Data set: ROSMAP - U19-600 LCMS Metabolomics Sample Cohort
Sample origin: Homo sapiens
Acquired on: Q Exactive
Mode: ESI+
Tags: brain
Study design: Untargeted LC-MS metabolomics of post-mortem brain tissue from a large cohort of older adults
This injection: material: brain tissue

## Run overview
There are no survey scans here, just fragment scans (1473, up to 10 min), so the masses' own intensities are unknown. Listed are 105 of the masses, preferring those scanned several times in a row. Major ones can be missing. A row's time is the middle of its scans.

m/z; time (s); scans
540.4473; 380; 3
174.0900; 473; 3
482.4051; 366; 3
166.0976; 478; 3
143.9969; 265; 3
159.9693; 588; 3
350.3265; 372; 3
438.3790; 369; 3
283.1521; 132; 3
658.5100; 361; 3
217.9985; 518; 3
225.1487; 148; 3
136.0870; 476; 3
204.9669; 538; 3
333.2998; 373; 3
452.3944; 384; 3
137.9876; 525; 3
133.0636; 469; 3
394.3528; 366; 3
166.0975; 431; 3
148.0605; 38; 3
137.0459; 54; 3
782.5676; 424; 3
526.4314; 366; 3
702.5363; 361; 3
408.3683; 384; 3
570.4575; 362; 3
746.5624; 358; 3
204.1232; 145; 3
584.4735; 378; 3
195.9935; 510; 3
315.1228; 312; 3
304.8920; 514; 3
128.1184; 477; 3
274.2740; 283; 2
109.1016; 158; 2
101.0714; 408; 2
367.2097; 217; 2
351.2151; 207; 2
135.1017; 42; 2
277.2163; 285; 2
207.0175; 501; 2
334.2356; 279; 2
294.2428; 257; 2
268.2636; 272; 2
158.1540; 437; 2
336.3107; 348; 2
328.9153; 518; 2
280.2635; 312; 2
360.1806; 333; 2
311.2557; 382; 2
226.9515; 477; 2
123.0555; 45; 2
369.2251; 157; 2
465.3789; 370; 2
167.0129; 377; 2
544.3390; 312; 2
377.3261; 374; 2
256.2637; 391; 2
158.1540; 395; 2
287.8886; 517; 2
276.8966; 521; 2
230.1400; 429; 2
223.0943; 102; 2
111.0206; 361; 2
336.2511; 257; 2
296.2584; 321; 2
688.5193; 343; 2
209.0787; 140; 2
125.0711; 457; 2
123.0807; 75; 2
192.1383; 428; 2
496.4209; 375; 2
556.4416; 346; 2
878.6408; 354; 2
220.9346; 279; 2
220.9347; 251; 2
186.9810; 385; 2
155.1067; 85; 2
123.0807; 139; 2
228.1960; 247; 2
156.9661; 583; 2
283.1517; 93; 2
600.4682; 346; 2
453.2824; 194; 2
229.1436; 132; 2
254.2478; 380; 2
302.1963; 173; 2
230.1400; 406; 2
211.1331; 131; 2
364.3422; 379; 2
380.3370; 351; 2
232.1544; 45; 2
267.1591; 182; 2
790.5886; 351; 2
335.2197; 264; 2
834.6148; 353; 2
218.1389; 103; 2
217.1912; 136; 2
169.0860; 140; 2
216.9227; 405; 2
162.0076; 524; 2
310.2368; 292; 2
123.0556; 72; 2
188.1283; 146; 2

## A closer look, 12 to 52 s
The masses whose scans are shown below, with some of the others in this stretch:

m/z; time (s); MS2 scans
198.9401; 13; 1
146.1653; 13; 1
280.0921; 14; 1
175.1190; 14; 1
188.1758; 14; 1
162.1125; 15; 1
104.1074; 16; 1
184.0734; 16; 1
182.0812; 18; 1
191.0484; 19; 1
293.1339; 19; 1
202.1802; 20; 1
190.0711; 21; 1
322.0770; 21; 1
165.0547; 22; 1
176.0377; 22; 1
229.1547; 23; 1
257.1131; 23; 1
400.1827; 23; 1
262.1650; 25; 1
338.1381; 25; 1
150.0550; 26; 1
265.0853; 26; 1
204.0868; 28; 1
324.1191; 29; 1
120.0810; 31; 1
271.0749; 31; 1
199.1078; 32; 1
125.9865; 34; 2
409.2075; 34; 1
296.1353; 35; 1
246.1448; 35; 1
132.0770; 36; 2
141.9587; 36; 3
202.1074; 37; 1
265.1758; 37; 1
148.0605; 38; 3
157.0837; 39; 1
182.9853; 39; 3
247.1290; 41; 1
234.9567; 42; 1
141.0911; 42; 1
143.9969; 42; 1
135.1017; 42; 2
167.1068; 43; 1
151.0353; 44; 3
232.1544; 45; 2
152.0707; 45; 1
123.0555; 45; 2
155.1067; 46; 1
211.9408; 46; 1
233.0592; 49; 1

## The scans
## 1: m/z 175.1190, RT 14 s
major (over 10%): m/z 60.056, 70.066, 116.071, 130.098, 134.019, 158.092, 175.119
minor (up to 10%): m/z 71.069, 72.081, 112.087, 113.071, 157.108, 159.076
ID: Tentatively Arginine, NC(N)=NCCCC(N)C(=O)O (C6H14N4O2, [M+H]+). (p = 0.69).
Structure candidates for C6H14N4O2 [M+H]+, most likely first:
- 0.69 Arginine, NC(N)=NCCCC(N)C(=O)O
- 0.31 not listed
Peaks:
- 175.119 C6H15N4O2+ (precursor)
- 158.092 C6H12N3O2+ (loss of NH3)
- 157.108 C6H13N4O+ (loss of H2O)
- 130.098 C5H12N3O+ (loss of CH3NO)
- 116.071 C5H10NO2+ (loss of CH5N3)
- 113.071 C5H9N2O+ (loss of CH6N2O)
- 112.087 C5H10N3+ (loss of CH5NO2)
- 72.081 C4H10N+
- 70.066 C4H8N+

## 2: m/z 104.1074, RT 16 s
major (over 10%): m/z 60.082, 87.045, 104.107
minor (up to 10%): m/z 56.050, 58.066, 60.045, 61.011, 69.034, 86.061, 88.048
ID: Composition C5H14NO+; not identified further. Possibly formed in the source.

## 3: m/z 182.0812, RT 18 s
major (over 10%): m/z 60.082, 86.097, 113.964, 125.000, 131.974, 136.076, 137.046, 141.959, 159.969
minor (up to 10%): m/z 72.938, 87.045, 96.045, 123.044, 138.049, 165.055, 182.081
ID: Composition C9H12NO3+; not identified further.

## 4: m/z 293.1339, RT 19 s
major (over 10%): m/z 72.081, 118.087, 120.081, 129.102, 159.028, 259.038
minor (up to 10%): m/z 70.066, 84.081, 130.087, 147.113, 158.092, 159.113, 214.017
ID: By mass alone: 158.092 C6H12N3O2+, 147.113 C6H15N2O2+, 130.087 C6H12NO2+, 129.102 C6H13N2O+, 120.081 C8H10N+, 118.087 C5H12NO2+, 84.081 C5H10N+, 72.081 C4H10N+. No formula scored well. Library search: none.

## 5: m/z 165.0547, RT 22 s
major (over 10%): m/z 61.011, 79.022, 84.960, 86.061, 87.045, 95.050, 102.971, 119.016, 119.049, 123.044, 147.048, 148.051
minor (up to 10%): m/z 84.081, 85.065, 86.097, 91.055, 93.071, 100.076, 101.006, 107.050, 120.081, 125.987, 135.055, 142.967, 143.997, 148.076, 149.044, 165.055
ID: Composition C9H9O3+; not identified further.

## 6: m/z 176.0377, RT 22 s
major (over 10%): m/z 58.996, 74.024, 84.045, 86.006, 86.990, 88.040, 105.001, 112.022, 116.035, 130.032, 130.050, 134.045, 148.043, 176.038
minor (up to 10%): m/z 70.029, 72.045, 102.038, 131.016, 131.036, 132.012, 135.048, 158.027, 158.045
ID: Ion formula probably C6H10NO3S+. (p = 0.75).
Peaks:
- 176.038 C6H10NO3S+ (precursor)
- 158.027 C6H8NO2S+ (loss of H2O)
- 148.043 C5H10NO2S+ (loss of CO)
- 132.012 C4H6NO2S+ (loss of C2H4O)
- 131.016 C5H7O2S+ (loss of CH3NO)
- 130.050 C5H8NO3+ (loss of CH2S)
- 130.032 C5H8NOS+ (loss of CH2O2)
- 116.035 C4H6NO3+ (loss of C2H4S)
- 112.022 C5H6NS+ (loss of CH2O2 + H2O)
- 105.001 C3H5O2S+ (loss of C3H5NO)
- 102.038 C4H8NS+ (loss of C2H2O3)
- 88.040 C3H6NO2+ (loss of C3H4OS)
- 86.990 C3H3OS+ (loss of C3H7NO2)
- 86.006 C3H4NS+ (loss of C3H6O3)
- 84.045 C4H6NO+ (loss of C2H4O2S)
- 74.024 C2H4NO2+
- 72.045 C3H6NO+
- 70.029 C3H4NO+
- 58.996 C2H3S+

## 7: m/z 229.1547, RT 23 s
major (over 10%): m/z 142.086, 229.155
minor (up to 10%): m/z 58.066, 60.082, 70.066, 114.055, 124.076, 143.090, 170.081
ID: [M]+ of C11H21N2O3, probably Tmap, CC(C(=O)N1CCCC1C(=O)[O-])[N+](C)(C)C. (p = 0.71).
Structure candidates for C11H20N2O3 [M]+, most likely first:
- 0.71 Tmap, CC(C(=O)N1CCCC1C(=O)[O-])[N+](C)(C)C
- 0.29 not listed
Peaks:
- 229.155 C11H21N2O3+ (precursor)
- 170.081 C8H12NO3+ (loss of C3H9N)
- 142.086 C7H12NO2+ (loss of C4H9NO)
- 124.076 C7H10NO+
- 114.055 C5H8NO2+
- 70.066 C4H8N+ pyrrolinium (proline/pyrrolidine immonium)
- 60.082 C3H10N+ protonated trimethylamine
- 58.066 C3H8N+

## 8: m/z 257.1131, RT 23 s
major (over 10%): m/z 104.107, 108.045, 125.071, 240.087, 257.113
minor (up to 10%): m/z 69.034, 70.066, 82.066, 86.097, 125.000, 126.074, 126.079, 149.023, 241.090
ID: Tentatively 1-(beta-Ribofuranosyl)-1,4-dihydronicotinamide, NC(=O)C1=CN(C2OC(CO)C(O)C2O)C=CC1 (C11H16N2O5, [M+H]+). (p = 0.53).
Structure candidates for C11H16N2O5 [M+H]+, most likely first:
- 0.53 1-(beta-Ribofuranosyl)-1,4-dihydronicotinamide, NC(=O)C1=CN(C2OC(CO)C(O)C2O)C=CC1
- 0.04 O=C(NC1OC(CO)C(O)C1O)C1=CN=CCC1
- 0.43 not listed
Peaks:
- 257.113 C11H17N2O5+ (precursor)
- 240.087 C11H14NO5+ (loss of NH3)
- 149.023 C8H5O3+
- 125.071 C6H9N2O+
- 108.045 C6H6NO+
- 104.107 C5H14NO+
- 86.097 C5H12N+
- 82.066 C5H8N+
- 70.066 C4H8N+
- 69.034 C4H5O+

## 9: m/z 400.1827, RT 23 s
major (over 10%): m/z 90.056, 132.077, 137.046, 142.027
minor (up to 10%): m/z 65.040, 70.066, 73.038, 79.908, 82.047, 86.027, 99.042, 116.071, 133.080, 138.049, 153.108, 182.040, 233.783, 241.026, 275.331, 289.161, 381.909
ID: Ion formula probably C16H26N5O7+. The call may need more than this one scan. (p = 0.58).
Peaks:
- 182.040 C3H8N3O6+
- 142.027 C6H6O4+•
- 132.077 C4H10N3O2+
- 116.071 C5H10NO2+
- 90.056 C3H8NO2+
- 70.066 C4H8N+
- 65.040 C5H5+

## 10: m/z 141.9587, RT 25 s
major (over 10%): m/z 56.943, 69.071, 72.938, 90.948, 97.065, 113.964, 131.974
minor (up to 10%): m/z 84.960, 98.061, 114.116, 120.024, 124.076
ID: Likely inorganic or metal-containing ion. (p = 0.80)

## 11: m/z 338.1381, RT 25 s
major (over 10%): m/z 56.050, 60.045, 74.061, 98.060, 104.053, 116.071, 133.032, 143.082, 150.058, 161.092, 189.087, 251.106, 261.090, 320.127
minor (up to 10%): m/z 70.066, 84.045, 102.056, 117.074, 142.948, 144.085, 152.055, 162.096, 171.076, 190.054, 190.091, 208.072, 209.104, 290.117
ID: Tentatively Ser-Thr-Met, CSCCC(NC(=O)C(NC(=O)C(N)CO)C(C)O)C(=O)O or a related isomer (C12H23N3O6S, [M+H]+). (p = 0.52).
Structure candidates for C12H23N3O6S [M+H]+, most likely first:
- 0.41 Ser-Thr-Met, CSCCC(NC(=O)C(NC(=O)C(N)CO)C(C)O)C(=O)O
- 0.59 not listed
Peaks:
- 290.117 C11H20N3O4S+ (loss of CH4O2)
- 261.090 C10H17N2O4S+ (loss of C2H7NO2)
- 251.106 C9H19N2O4S+ (loss of C3H5NO2)
- 208.072 C9H10N3O3+
- 190.054 C7H12NO3S+
- 189.087 C7H13N2O4+
- 171.076 C7H11N2O3+
- 161.092 C6H13N2O3+
- 150.058 C5H12NO2S+
- 143.082 C6H11N2O2+
- 133.032 C5H9O2S+
- 116.071 C5H10NO2+
- 104.053 C4H10NS+
- 102.056 C4H8NO2+
- 98.060 C5H8NO+
- 84.045 C4H6NO+
- 74.061 C3H8NO+
- 70.066 C4H8N+
- 60.045 C2H6NO+
- 56.050 C3H6N+

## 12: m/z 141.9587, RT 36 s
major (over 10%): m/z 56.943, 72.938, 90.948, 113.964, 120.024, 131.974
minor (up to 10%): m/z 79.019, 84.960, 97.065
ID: Likely inorganic or metal-containing ion. (p = 0.80)

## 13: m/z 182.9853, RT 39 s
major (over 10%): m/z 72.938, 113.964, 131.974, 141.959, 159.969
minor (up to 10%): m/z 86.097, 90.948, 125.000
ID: Likely inorganic or metal-containing ion. (p = 0.80)

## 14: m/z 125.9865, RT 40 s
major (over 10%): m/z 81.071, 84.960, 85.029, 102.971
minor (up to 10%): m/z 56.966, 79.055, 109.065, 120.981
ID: Likely calcium adduct ion: CaC3H4NO2+. (p = 0.65)

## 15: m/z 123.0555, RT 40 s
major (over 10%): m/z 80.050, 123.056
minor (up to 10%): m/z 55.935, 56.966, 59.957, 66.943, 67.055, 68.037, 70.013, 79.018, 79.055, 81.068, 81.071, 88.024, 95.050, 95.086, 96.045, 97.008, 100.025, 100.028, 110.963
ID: [M+H]+ of C6H6N2O, probably Nicotinamide, NC(=O)c1cccnc1. (p = 0.85).
Structure candidates for C6H6N2O [M+H]+, most likely first:
- 0.85 Nicotinamide, NC(=O)c1cccnc1
- 0.15 not listed
Peaks:
- 123.056 C6H7N2O+ (precursor)
- 96.045 C5H6NO+ (loss of HCN)
- 80.050 C5H6N+ (loss of HNCO)
- 79.018 C5H3O+ (loss of CH4N2)
- 67.055 C5H7+ (loss of CN2O)

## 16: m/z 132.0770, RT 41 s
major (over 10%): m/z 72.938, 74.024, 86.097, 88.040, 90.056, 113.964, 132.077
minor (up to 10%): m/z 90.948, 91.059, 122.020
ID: [M+H]+ of C4H9N3O2, probably Creatine, CN(CC(=O)O)C(=N)N. (p = 0.84).
Structure candidates for C4H9N3O2 [M+H]+, most likely first:
- 0.84 Creatine, CN(CC(=O)O)C(=N)N
- 0.16 not listed
Peaks:
- 132.077 C4H10N3O2+ (precursor)
- 90.056 C3H8NO2+ (loss of CH2N2)
- 88.040 C3H6NO2+ (loss of CH4N2)
- 74.024 C2H4NO2+ (loss of C2H6N2)

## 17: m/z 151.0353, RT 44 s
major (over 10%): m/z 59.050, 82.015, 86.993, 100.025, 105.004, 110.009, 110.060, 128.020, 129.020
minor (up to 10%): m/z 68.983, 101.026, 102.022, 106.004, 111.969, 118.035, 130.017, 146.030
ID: Likely magnesium adduct ion: MgC5H7N2O2+. A better scan would help confirm this. (p = 0.77)

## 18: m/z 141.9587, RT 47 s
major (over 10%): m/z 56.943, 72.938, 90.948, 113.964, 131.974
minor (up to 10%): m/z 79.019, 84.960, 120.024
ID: Likely inorganic or metal-containing ion. (p = 0.80)

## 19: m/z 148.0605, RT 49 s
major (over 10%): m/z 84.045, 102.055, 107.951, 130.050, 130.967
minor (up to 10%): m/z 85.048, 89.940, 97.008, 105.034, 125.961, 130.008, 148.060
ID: [M+H]+ of C5H9NO4, probably glutamic acid, NC(CCC(=O)O)C(=O)O. A better scan would help confirm this. (p = 0.88).
Structure candidates for C5H9NO4 [M+H]+, most likely first:
- 0.88 glutamic acid, NC(CCC(=O)O)C(=O)O
- 0.12 not listed
Peaks:
- 148.060 C5H10NO4+ (precursor)
- 130.050 C5H8NO3+ (loss of H2O)
- 102.055 C4H8NO2+ (loss of CH2O2)
- 84.045 C4H6NO+ (loss of CH2O2 + H2O)

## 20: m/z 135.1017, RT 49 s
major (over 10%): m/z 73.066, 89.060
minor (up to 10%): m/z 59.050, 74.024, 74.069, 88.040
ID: [M+H]+ of C6H14O3, probably 2-(2-Ethoxyethoxy)ethanol, CCOCCOCCO. (p = 0.80).
Structure candidates for C6H14O3 [M+H]+, most likely first:
- 0.80 2-(2-Ethoxyethoxy)ethanol, CCOCCOCCO
- 0.20 not listed
Peaks:
- 89.060 C4H9O2+ (loss of C2H6O)
- 73.066 C4H9O+ (*CCOCC)
- 59.050 C3H7O+ (loss of C3H8O2)

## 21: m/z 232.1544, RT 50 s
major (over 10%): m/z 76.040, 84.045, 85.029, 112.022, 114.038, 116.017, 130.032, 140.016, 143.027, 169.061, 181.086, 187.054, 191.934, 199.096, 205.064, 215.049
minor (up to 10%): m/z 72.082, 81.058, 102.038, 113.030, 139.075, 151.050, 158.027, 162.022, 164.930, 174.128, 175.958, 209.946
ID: Ion formula probably C11H22NO4+. Some main peaks are unassigned, so the spectrum may be mixed.

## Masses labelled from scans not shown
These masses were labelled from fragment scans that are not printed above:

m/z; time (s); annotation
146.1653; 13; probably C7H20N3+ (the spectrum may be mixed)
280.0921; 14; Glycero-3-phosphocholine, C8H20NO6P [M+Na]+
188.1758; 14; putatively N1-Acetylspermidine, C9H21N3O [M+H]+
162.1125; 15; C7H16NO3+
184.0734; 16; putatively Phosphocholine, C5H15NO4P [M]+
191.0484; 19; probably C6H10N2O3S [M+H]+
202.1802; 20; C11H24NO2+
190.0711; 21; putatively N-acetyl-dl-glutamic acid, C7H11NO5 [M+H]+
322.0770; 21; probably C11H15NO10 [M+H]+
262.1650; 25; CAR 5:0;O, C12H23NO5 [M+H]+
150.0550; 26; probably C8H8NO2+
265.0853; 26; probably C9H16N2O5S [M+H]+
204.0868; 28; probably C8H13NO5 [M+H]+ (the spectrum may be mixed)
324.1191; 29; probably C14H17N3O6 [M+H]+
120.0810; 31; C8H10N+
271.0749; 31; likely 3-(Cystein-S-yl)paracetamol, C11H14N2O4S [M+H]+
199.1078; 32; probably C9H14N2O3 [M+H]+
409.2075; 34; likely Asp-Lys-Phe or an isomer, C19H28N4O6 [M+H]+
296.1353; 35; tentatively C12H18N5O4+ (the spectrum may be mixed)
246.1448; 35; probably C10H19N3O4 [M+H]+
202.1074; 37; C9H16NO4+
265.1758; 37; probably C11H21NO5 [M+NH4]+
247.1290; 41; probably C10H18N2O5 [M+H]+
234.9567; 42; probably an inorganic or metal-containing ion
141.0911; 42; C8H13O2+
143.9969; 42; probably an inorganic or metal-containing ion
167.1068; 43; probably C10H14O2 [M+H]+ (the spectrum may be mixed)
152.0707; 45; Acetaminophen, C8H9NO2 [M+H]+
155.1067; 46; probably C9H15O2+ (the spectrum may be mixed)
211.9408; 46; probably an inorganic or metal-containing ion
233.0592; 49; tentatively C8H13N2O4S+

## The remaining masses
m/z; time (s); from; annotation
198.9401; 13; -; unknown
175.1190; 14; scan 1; tentatively Arginine, C6H14N4O2 [M+H]+
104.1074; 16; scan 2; probably C5H14NO+
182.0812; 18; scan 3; probably C9H12NO3+
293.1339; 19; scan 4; unknown
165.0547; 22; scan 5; probably C9H9O3+
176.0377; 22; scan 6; tentatively C6H10NO3S+
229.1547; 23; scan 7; likely Tmap, C11H21N2O3 [M]+
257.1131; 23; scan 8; tentatively 1-(beta-Ribofuranosyl)-1,4-dihydronicotinamide, C11H16N2O5 [M+H]+
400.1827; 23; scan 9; tentatively C16H26N5O7+
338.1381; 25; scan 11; tentatively Ser-Thr-Met or an isomer, C12H23N3O6S [M+H]+
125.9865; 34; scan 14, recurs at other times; probably a calcium adduct ion (perhaps background, or a peak's tail)
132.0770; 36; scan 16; likely Creatine, C4H9N3O2 [M+H]+
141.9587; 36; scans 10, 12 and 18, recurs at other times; probably an inorganic or metal-containing ion (perhaps background, or a peak's tail)
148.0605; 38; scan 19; likely glutamic acid, C5H9NO4 [M+H]+
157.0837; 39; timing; probably [M+Na]+ of the molecule that gives 135.1017 (likely 2-(2-Ethoxyethoxy)ethanol), usually a lab contaminant
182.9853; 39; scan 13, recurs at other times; probably an inorganic or metal-containing ion (perhaps background, or a peak's tail)
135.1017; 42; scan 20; likely 2-(2-Ethoxyethoxy)ethanol, C6H14O3 [M+H]+, usually a lab contaminant
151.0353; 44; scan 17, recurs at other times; probably a magnesium adduct ion (perhaps background, or a peak's tail)
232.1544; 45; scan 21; tentatively C11H22NO4+ (the spectrum may be mixed)
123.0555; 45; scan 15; likely Nicotinamide, C6H6N2O [M+H]+

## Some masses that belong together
- At 42 s, 2 masses probably come from one molecule, likely 2-(2-Ethoxyethoxy)ethanol (C6H14O3), usually a lab contaminant: 135.1017 [M+H]+ and 157.0837 [M+Na]+.